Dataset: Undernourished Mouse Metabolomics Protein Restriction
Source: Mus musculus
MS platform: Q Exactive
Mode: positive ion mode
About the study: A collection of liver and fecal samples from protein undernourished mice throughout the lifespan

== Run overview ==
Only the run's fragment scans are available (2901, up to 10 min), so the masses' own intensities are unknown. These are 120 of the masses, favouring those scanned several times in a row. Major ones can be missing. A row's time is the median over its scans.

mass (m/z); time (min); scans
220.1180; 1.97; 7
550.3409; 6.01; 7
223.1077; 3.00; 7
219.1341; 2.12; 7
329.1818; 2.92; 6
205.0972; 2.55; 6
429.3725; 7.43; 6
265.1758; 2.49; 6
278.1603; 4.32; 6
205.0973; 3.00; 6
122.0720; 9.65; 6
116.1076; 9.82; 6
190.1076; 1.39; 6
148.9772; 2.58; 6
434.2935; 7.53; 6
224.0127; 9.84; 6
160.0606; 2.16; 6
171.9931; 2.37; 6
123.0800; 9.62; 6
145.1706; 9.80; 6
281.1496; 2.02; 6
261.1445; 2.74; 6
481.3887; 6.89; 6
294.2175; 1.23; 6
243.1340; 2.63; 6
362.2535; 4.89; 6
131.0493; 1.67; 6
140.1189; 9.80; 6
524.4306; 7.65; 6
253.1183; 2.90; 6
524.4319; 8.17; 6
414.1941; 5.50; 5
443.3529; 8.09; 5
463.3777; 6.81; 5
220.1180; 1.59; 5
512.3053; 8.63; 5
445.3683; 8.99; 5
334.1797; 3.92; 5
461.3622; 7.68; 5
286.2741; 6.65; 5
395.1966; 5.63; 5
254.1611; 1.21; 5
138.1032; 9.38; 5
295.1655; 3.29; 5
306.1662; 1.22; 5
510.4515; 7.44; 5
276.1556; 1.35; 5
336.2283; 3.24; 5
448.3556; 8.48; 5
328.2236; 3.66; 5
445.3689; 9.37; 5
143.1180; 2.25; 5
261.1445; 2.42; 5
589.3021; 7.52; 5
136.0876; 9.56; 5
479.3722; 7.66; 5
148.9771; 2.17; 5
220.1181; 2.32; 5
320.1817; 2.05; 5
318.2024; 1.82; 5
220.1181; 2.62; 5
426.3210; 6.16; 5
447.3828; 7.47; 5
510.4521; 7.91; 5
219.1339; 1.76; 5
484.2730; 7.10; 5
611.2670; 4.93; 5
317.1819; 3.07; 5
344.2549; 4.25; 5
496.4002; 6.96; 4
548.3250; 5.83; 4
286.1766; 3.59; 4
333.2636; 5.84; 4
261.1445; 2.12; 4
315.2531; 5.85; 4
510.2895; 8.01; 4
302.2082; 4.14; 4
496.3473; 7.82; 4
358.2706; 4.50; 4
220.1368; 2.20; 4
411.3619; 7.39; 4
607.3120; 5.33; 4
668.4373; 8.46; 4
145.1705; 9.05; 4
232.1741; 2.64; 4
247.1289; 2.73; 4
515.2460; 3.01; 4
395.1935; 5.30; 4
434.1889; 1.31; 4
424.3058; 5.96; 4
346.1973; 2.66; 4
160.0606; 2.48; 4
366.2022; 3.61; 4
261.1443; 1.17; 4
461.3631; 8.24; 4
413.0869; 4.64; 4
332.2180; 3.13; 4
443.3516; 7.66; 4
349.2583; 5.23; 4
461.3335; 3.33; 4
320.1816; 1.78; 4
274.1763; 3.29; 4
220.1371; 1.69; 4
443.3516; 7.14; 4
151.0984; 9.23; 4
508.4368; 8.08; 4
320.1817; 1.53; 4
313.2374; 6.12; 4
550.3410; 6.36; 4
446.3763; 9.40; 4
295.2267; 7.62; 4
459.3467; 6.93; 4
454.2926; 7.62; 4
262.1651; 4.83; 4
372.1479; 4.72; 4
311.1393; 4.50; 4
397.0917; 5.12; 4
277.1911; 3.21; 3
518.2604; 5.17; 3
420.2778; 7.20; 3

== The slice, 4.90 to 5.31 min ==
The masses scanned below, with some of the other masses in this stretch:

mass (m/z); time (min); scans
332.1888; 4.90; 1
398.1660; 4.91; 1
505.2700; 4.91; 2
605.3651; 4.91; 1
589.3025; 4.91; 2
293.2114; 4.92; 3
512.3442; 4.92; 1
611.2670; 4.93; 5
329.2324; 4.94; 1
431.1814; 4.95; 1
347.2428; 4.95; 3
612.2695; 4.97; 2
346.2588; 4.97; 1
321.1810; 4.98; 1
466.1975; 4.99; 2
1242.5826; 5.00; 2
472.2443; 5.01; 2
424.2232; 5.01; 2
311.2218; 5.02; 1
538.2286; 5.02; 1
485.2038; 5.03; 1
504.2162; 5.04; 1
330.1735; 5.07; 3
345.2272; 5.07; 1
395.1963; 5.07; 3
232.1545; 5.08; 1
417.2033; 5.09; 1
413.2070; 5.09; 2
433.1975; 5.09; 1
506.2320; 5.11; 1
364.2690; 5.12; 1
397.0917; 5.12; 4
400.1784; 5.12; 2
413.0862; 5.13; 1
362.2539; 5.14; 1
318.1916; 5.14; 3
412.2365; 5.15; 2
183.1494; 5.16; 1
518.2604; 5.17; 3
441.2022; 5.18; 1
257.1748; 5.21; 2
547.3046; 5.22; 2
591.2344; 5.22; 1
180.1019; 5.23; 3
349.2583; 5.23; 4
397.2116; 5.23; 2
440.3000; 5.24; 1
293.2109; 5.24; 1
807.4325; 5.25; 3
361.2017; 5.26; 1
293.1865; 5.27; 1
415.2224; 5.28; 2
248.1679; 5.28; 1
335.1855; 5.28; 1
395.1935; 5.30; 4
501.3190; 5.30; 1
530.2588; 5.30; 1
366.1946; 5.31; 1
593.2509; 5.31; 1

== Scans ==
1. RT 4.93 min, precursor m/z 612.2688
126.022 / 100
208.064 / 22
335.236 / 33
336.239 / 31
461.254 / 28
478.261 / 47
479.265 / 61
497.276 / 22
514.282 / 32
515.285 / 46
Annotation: C26H47N2O10S2+; most likely C26H43NO10S2 as [M+NH4]+. No structure assigned. The selected precursor is its M+1 isotope peak.

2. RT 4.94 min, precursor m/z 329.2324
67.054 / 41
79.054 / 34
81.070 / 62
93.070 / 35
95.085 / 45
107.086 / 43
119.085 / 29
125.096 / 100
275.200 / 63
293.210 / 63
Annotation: Peaks explained: 275.200 C18H27O2+, 125.096 C8H13O+. Composition C18H33O5+; not identified further.

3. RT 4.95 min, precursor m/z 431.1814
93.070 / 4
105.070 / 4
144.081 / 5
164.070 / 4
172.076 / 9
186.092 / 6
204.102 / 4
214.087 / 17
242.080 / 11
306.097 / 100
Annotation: Fragment formulas: 306.097 C15H16NO6+, 214.087 C13H12NO2+. Best ion formula, uncertain: C22H27N2O7+.

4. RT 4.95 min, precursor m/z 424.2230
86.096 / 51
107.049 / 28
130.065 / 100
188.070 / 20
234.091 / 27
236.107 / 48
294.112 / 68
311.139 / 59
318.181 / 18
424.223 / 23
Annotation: Fragment formulas: 294.112 C18H16NO3+, 130.065 C9H8N+. C24H30N3O4+; most likely C24H29N3O4 as [M+H]+. No structure assigned.

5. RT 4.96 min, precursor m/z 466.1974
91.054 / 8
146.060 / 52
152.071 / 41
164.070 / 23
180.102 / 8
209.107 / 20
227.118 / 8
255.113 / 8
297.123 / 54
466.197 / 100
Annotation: Best ion formula, uncertain: C25H28N3O6+.

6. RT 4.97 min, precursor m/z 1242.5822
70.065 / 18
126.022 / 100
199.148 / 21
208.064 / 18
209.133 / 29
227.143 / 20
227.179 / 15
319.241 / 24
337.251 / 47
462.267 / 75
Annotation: By mass alone: 70.065 C4H8N+. Formula: undetermined. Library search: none.

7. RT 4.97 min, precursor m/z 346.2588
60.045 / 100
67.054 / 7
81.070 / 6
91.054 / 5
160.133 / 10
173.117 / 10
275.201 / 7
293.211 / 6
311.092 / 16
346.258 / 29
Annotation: Fragments: 160.133 C8H18NO2+, 60.045 C2H6NO+. Composition C18H36NO5+; not identified further.

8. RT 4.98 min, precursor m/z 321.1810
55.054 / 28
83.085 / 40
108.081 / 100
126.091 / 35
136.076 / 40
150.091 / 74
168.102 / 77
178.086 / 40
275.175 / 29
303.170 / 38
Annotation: Peaks explained: 168.102 C9H14NO2+, 150.091 C9H12NO+, 108.081 C7H10N+, 83.085 C6H11+. C17H25N2O4+; most likely C17H24N2O4 as [M+H]+. No structure assigned.

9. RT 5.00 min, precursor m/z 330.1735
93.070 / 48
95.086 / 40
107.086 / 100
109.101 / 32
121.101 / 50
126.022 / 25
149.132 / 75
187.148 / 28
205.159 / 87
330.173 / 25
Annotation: Fragments: 205.159 C14H21O+, 149.132 C11H17+, 107.086 C8H11+. Formula only (level 4): C16H27NO4S, [M+H]+.

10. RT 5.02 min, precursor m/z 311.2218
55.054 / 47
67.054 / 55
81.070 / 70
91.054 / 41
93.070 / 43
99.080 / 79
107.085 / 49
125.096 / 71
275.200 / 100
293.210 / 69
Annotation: Assigned ions: 275.200 C18H27O2+, 125.096 C8H13O+, 99.080 C6H11O+, 81.070 C6H9+. Composition C18H31O4+; not identified further.

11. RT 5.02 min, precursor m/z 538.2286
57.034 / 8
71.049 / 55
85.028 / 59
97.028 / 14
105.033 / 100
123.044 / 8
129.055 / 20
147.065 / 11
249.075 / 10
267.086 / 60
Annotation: Assigned ions: 267.086 C13H15O6+, 105.033 C7H5O+, 85.028 C4H5O2+. C26H36NO11+; most likely C26H32O11 as [M+NH4]+. No structure assigned.

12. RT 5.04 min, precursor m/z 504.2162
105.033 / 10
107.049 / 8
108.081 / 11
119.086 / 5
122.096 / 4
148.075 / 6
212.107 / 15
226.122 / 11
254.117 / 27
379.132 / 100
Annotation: By mass alone: 108.081 C7H10N+, 107.049 C7H7O+. Ranked ion formulas (unconfirmed): C33H30NO4+, score 0.40; C25H34N3O6S+, score 0.11. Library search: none.

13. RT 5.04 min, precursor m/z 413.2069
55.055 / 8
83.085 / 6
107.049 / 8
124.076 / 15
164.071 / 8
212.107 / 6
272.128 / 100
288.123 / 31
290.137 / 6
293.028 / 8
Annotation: Assigned ions: 288.123 C16H18NO4+, 272.128 C16H18NO3+, 124.076 C7H10NO+. Best ion formula, uncertain: C23H29N2O5+.

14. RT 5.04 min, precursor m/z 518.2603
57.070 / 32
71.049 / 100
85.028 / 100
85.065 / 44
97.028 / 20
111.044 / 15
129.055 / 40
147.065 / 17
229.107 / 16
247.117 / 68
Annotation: Assigned product ions: 247.117 C11H19O6+, 85.028 C4H5O2+, 71.049 C4H7O+. C24H40NO11+; most likely C24H36O11 as [M+NH4]+. No structure assigned.

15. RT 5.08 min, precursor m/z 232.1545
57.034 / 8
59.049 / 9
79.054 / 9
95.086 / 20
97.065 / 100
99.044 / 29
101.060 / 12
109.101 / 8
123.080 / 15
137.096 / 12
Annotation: Fragments: 99.044 C5H7O2+, 97.065 C6H9O+. Composition C11H22NO4+; not identified further.

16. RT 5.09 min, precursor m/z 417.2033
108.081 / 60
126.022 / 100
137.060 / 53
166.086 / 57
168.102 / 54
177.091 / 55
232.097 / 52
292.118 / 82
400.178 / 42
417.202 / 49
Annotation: By mass alone: 168.102 C9H14NO2+, 108.081 C7H10N+. Ranked ion formulas (unconfirmed): C17H34N2NaO6S+, score 0.26. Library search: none.

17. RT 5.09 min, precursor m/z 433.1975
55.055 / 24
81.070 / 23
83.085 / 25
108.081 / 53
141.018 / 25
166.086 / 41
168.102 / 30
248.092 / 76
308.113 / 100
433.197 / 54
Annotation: Composition C22H29N2O7+; not identified further. This scan alone may not settle the call.

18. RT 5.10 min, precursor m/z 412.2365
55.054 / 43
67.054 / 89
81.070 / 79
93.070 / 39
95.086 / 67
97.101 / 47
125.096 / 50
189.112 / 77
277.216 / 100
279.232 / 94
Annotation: Peaks explained: 81.070 C6H9+, 67.054 C5H7+. C18H38NO7S+; most likely C18H34O7S as [M+NH4]+. No structure assigned.

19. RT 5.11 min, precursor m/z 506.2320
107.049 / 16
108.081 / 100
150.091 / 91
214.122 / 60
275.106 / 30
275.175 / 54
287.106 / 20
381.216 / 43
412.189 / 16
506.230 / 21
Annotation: By mass alone: 150.091 C9H12NO+, 108.081 C7H10N+, 107.049 C7H7O+. Formula: undetermined. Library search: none.

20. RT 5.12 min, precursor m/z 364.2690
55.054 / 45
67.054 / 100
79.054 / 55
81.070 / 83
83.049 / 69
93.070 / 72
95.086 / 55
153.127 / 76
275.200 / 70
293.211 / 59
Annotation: Fragment formulas: 153.127 C10H17O+, 81.070 C6H9+, 67.054 C5H7+. C18H38NO6+; most likely C18H34O6 as [M+NH4]+. No structure assigned.

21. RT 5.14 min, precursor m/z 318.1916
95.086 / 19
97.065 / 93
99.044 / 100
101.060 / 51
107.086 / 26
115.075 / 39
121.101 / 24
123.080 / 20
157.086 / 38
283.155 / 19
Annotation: Composition C15H28NO6+; not identified further.

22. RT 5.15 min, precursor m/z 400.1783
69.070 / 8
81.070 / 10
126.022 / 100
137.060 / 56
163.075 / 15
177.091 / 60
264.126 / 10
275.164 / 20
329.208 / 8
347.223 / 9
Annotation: Fragment formulas: 275.164 C17H23O3+, 177.091 C11H13O2+, 137.060 C8H9O2+, 126.022 C2H8NO3S+. C19H30NO6S+; most likely C19H29NO6S as [M+H]+. No structure assigned.
Structure candidates for C19H29NO6S [M+H]+, most likely first:
  Cc1cc(O)cc2c1OC(C)(CCCC(C)C(=O)NCCS(=O)(=O)O)CC2 (in silico) 17%
  none of these 83%

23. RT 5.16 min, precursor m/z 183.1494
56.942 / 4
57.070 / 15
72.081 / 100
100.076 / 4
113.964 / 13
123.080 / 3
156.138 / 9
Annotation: Peaks explained: 156.138 C9H18NO+, 100.076 C5H10NO+, 72.081 C4H10N+, 57.070 C4H9+. C10H19N2O+; most likely C10H18N2O as [M+H]+. No structure assigned.

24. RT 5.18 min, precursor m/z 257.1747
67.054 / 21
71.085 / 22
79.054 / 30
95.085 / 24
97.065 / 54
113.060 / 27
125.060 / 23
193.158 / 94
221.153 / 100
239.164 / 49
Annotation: Fragments: 239.164 C14H23O3+, 221.153 C14H21O2+, 193.158 C13H21O+, 97.065 C6H9O+. Composition C14H25O4+; not identified further.

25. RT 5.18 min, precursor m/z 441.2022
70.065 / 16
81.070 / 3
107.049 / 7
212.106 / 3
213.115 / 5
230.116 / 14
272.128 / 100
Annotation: Likely Diferuloyl putrescine, COc1cc(C=CC(=O)NCCCCNC(=O)C=Cc2ccc(O)c(OC)c2)ccc1O (C24H28N2O6, [M+H]+). This scan alone may not settle the call.
Structure candidates for C24H28N2O6 [M+H]+, most likely first:
  Diferuloyl putrescine, COc1cc(C=CC(=O)NCCCCNC(=O)C=Cc2ccc(O)c(OC)c2)ccc1O 78%
  none of these 22%

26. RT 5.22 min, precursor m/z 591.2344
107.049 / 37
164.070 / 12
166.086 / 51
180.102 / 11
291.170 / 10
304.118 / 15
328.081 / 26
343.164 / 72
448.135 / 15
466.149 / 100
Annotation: By mass alone: 107.049 C7H7O+. Ranked ion formulas (unconfirmed): C32H35N2O9+, score 0.23. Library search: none.

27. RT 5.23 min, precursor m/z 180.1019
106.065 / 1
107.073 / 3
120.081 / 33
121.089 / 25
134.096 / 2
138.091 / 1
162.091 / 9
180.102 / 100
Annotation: Fragment formulas: 162.091 C10H12NO+, 120.081 C8H10N+. Composition C10H14NO2+; not identified further. Possibly formed in the source.

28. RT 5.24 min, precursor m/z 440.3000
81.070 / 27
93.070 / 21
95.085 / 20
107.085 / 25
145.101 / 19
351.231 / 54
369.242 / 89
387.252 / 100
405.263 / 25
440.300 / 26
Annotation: Assigned product ions: 387.252 C24H35O4+, 369.242 C24H33O3+. Composition C24H42NO6+; not identified further.

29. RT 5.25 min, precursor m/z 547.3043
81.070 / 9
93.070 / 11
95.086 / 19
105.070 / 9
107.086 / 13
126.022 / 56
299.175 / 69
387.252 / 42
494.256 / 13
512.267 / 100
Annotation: Mass differences fit H2O + NH3 to 512.267. Best ion formula, uncertain: C26H47N2O8S+. Another ion of the same compound would help confirm this.

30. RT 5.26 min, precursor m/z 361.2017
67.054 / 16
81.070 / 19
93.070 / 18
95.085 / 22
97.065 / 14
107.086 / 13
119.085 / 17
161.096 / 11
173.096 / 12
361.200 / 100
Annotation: Peaks explained: 95.085 C7H11+, 93.070 C7H9+, 81.070 C6H9+. Composition C21H29O5+; not identified further.
Structure candidates for C21H28O5 [M+H]+, most likely first:
  Cortisone, CC12CCC(=O)C=C1CCC1C2C(=O)CC2(C)C1CCC2(O)C(=O)CO 20%
  none of these 80%

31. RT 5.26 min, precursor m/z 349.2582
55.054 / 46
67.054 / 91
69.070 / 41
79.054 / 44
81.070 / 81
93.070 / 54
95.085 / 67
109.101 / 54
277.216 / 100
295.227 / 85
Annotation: Fragments: 295.227 C18H31O3+, 277.216 C18H29O2+, 67.054 C5H7+. C18H37O6+; most likely C18H36O6 as [M+H]+. No structure assigned.
Structure candidates for C18H36O6 [M+H]+, most likely first:
  9,10,12,13-Tetrahydroxyoctadecanoic acid, CCCCCC(O)C(O)CC(O)C(O)CCCCCCCC(=O)O 19%
  O=C(O)CCCCCCCC(O)CCC(O)C(O)CCCCCO (in silico) 5%
  none of these 76%

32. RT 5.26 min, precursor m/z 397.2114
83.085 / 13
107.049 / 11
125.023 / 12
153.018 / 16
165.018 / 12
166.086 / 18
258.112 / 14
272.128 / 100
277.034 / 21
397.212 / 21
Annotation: Best ion formula, uncertain: C23H29N2O4+. This scan alone may not settle the call.

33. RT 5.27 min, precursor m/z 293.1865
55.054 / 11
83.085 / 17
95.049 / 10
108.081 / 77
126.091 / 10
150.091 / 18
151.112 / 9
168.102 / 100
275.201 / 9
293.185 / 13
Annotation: Composition C16H25N2O3+; not identified further. This scan alone may not settle the call.

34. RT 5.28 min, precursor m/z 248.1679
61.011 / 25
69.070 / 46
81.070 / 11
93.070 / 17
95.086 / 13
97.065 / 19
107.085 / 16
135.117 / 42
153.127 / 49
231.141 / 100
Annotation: Peaks explained: 231.141 C12H23O2S+, 153.127 C10H17O+, 135.117 C10H15+, 97.065 C6H9O+, 69.070 C5H9+, 61.011 C2H5S+. Composition C12H26NO2S+; not identified further.

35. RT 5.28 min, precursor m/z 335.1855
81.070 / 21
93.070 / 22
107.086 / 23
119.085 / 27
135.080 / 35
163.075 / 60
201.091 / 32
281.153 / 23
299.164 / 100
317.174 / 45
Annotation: Composition C19H27O5+; not identified further.

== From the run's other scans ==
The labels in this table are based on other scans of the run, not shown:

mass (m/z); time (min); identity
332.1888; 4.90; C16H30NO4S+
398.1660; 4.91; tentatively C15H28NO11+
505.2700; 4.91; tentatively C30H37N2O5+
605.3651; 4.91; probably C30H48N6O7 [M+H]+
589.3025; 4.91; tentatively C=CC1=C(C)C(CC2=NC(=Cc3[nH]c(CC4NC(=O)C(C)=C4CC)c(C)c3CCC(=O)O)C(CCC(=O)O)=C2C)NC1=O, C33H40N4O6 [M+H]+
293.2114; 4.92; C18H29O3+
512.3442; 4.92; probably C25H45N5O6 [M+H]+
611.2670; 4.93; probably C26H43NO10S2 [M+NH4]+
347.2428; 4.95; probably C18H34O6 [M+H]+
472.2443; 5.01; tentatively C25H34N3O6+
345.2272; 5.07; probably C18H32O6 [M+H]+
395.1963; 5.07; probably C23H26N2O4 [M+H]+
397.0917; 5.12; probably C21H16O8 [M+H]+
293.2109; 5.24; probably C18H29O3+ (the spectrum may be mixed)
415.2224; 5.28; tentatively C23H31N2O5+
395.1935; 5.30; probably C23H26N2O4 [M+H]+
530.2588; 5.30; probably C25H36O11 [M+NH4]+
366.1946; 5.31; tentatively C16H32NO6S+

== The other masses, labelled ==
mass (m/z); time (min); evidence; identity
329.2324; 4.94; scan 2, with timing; probably [M+H-H2O]+ of the molecule that gives 347.2428 (C18H34O6)
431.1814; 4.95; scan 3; tentatively C22H27N2O7+
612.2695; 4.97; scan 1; perhaps an isotope peak of C26H47N2O10S2+
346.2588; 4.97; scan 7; C18H36NO5+
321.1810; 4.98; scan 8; probably C17H24N2O4 [M+H]+
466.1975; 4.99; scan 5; tentatively C25H28N3O6+
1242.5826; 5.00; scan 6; unassigned
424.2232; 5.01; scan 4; probably C24H29N3O4 [M+H]+
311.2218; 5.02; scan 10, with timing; probably [M+H-2H2O]+ of the molecule that gives 347.2428 (C18H34O6)
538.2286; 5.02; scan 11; probably C26H32O11 [M+NH4]+
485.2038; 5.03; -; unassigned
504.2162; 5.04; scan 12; unassigned
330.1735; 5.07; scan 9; probably C16H27NO4S [M+H]+
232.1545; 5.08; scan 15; C11H22NO4+
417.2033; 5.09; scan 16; unassigned
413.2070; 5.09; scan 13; tentatively C23H29N2O5+
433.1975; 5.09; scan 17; probably C22H29N2O7+
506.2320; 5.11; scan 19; unassigned
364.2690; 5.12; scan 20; probably C18H34O6 [M+NH4]+
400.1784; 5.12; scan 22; probably C19H29NO6S [M+H]+
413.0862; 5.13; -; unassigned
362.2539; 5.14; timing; probably [M+NH4]+ of the molecule that gives 345.2272 (C18H32O6)
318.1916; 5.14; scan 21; C15H28NO6+
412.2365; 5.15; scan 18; probably C18H34O7S [M+NH4]+
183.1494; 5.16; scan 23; probably C10H18N2O [M+H]+
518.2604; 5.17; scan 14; probably C24H36O11 [M+NH4]+
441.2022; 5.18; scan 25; likely Diferuloyl putrescine, C24H28N2O6 [M+H]+
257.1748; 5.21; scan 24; C14H25O4+
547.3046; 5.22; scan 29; tentatively C26H47N2O8S+
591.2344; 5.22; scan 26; unassigned
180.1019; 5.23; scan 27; C10H14NO2+
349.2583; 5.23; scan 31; probably C18H36O6 [M+H]+
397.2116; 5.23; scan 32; tentatively C23H29N2O4+
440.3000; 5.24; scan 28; C24H42NO6+
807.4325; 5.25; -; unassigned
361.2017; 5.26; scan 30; C21H29O5+
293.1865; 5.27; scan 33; probably C16H25N2O3+
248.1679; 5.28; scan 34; C12H26NO2S+
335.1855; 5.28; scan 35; C19H27O5+
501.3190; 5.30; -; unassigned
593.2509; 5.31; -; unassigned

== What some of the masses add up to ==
- At 4.95 min, 3 masses probably come from one molecule, C18H34O6: 347.2428 [M+H]+, 329.2324 [M+H-H2O]+ and 311.2218 [M+H-2H2O]+.
- At 5.07 min, 2 masses probably come from one molecule, C18H32O6: 345.2272 [M+H]+ and 362.2539 [M+NH4]+.